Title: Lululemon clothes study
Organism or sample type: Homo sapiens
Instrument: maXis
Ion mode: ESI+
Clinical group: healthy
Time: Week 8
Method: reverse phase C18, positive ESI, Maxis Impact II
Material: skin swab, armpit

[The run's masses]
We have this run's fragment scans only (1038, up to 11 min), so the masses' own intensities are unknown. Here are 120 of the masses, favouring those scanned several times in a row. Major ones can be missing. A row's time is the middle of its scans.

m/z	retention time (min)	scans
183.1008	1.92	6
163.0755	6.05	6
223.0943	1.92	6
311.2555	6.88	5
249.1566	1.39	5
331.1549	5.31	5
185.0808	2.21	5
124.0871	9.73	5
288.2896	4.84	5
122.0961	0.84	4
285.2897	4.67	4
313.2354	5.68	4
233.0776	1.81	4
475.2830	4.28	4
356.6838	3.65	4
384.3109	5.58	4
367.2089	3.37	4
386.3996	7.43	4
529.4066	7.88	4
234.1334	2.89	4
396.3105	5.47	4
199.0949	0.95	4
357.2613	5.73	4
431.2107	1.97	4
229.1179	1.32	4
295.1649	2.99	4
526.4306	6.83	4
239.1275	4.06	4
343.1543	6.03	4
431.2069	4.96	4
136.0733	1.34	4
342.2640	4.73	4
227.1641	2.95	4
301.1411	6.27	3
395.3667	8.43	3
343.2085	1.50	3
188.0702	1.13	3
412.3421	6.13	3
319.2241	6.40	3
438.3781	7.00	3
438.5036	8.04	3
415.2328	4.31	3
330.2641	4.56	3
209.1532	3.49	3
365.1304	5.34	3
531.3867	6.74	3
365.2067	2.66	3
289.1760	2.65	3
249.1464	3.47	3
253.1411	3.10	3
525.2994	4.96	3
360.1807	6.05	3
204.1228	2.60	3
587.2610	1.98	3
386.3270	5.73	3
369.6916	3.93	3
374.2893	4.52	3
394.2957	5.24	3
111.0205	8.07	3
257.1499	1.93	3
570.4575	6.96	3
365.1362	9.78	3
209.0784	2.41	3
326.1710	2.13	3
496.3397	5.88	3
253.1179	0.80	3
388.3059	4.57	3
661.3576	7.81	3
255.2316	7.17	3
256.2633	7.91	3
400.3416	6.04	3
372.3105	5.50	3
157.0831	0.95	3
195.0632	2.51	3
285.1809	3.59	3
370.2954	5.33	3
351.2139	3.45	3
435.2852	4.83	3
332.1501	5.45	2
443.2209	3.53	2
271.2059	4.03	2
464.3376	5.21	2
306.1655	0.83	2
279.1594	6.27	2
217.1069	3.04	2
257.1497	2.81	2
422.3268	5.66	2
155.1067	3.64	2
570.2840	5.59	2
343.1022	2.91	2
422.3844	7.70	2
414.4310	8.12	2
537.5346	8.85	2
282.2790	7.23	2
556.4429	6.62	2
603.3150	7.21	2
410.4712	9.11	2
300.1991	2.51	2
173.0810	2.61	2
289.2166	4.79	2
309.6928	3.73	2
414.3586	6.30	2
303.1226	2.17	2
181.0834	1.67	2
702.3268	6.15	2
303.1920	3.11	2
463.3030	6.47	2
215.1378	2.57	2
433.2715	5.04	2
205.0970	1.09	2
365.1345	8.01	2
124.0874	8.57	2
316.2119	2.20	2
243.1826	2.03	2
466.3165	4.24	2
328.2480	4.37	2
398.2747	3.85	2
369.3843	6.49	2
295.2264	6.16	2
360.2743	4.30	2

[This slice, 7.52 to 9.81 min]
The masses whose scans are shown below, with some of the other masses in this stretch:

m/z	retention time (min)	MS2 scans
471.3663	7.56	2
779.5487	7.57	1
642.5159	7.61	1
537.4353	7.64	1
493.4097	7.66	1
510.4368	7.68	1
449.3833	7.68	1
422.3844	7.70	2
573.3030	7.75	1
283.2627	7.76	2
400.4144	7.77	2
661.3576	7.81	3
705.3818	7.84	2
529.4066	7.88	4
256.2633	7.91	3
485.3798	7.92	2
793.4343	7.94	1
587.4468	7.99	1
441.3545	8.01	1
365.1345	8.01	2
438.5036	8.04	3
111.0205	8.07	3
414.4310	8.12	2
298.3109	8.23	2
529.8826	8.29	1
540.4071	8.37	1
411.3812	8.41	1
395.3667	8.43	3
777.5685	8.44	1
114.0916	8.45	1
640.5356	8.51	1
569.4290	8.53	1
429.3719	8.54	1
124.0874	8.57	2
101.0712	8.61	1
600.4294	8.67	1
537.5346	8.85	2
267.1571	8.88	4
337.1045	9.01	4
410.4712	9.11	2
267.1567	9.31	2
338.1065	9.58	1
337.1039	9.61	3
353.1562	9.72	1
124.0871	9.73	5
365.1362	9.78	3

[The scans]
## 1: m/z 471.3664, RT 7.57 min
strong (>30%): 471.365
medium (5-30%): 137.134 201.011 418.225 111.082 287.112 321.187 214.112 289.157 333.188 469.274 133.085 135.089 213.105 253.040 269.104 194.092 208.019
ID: Best ion formula, uncertain: C25H52NaO6+. Another ion of the same compound would help confirm this.

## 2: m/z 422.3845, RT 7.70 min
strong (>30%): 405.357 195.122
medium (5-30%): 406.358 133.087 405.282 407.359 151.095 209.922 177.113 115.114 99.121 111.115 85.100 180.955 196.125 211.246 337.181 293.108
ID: Best ion formula, uncertain: C23H52NO5+.
Fragment ions:
  405.357 C23H49O5+ loss of NH3
  195.122 C8H19O5+
  111.115 C8H15+
  85.100 C6H13+
Structure candidates for C23H48O5 [M+NH4]+, most likely first:
  2-[2-[2-(2-pentadecoxyethoxy)ethoxy]ethoxy]ethanol, CCCCCCCCCCCCCCCOCCOCCOCCOCCO 0.38
  none of these 0.62

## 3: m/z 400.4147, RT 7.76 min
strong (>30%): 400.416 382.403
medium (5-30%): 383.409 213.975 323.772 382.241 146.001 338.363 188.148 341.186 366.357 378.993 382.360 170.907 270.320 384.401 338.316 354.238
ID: Best ion formula, uncertain: C25H54NO2+.

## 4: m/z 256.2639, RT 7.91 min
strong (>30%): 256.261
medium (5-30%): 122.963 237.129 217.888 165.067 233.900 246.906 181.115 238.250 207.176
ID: Best ion formula, uncertain: C16H34NO+. A better scan would help confirm this.

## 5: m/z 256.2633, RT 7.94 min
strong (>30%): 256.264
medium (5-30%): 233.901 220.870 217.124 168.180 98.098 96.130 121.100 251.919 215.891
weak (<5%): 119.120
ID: Best ion formula, uncertain: C16H34NO+. A better scan would help confirm this.

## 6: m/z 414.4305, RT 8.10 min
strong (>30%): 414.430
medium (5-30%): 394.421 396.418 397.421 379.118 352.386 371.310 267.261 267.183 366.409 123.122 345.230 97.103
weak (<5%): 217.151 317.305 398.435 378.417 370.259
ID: Best ion formula, uncertain: C26H56NO2+.

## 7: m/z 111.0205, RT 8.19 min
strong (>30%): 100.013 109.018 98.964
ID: Best ion formula, uncertain: C2H8O3P+. A better scan would help confirm this. Some main peaks are unassigned, so the spectrum may be mixed.

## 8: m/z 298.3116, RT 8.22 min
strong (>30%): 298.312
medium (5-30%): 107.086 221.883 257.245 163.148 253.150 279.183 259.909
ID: Best ion formula, uncertain: C19H40NO+. A better scan would help confirm this.

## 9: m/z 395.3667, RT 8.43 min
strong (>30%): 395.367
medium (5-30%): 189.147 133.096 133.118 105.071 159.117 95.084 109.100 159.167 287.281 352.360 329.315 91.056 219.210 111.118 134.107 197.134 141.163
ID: Best ion formula, uncertain: C29H47+. A better scan would help confirm this.

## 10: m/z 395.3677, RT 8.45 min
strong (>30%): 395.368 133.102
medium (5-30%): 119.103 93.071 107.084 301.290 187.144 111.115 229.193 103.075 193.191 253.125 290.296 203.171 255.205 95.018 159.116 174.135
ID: Best ion formula, uncertain: C29H47+. A better scan would help confirm this.

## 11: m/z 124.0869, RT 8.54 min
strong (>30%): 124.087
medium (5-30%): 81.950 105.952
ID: Best ion formula, uncertain: C6H10N3+. A better scan would help confirm this.

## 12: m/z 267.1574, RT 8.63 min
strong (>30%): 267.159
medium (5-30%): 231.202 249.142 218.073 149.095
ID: Composition C15H23O4+; not identified further. A better scan would help confirm this.

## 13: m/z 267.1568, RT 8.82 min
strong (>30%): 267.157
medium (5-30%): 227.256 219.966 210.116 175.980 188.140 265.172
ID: Best ion formula, uncertain: C15H23O4+. A better scan would help confirm this.

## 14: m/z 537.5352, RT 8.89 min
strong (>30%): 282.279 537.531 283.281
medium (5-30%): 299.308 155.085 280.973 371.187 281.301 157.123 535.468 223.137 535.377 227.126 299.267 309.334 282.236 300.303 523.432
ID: Composition C34H69N2O2+; not identified further. A better scan would help confirm this.

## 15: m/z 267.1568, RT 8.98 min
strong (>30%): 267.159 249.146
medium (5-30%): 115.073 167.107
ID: Best ion formula, uncertain: C15H23O4+. A better scan would help confirm this.

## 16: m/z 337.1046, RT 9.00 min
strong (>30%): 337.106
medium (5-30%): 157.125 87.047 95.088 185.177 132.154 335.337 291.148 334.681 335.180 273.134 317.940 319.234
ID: Best ion formula, uncertain: C18H18NaO5+. Another ion of the same compound would help confirm this.

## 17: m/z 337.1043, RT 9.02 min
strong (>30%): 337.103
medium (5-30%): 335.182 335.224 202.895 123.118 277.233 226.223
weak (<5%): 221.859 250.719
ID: Composition C18H18NaO5+; not identified further. Another ion of the same compound would help confirm this.

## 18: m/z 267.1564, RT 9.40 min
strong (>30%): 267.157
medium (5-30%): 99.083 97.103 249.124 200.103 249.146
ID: Best ion formula, uncertain: C15H23O4+. A better scan would help confirm this.
Fragment ions:
  267.157 C15H23O4+ precursor
  249.146 C15H21O3+ loss of H2O
  97.103 C7H13+

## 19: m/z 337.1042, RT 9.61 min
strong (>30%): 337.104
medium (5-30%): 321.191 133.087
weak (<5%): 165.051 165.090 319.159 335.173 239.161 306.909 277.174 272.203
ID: Best ion formula, uncertain: C18H18NaO5+. Another ion of the same compound would help confirm this.

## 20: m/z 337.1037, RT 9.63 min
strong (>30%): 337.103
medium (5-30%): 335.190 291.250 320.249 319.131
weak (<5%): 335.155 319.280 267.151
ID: Best ion formula, uncertain: C18H18NaO5+. Another ion of the same compound would help confirm this.

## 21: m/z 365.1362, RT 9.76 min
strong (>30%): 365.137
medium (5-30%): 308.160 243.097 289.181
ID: Best ion formula, uncertain: C29H17+. May be an in-source fragment.

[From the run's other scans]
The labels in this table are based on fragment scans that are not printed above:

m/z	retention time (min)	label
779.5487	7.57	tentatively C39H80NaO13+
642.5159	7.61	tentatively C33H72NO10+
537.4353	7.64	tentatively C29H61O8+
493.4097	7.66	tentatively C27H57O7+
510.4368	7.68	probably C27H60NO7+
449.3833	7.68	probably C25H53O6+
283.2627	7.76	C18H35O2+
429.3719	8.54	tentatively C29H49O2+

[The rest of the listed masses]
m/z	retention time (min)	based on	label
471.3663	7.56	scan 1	tentatively C25H52NaO6+
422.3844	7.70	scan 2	tentatively C23H52NO5+
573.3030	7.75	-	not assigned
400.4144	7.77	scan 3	tentatively C25H54NO2+
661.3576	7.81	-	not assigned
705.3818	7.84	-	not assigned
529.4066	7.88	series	probably a PEG-type polymer or detergent, in a series with steps of C2H4O
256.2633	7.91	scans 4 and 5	tentatively C16H34NO+
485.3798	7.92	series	probably a PEG-type polymer or detergent, in a series with steps of C2H4O
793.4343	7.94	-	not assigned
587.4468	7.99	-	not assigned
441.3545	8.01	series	probably a PEG-type polymer or detergent, in a series with steps of C2H4O
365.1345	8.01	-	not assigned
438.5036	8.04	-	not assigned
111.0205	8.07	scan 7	tentatively C2H8O3P+ (the spectrum may be mixed)
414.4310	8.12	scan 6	tentatively C26H56NO2+
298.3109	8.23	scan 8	tentatively C19H40NO+
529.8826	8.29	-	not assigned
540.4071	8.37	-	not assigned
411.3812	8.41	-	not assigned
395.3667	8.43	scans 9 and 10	tentatively C29H47+
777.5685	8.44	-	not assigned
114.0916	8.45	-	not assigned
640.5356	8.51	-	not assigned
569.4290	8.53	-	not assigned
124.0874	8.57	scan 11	tentatively C6H10N3+
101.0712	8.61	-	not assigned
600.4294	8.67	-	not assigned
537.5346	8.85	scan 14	probably C34H69N2O2+
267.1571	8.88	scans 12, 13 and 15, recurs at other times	probably C15H23O4+ (perhaps background, or a peak's tail)
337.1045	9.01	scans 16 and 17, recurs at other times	tentatively C18H18NaO5+ (perhaps background, or a peak's tail)
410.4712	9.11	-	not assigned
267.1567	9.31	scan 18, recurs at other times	tentatively C15H23O4+ (perhaps background, or a peak's tail)
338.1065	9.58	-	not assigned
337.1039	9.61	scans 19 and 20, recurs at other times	tentatively C18H18NaO5+ (perhaps background, or a peak's tail)
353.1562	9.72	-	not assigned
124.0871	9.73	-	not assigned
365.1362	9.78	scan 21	tentatively C29H17+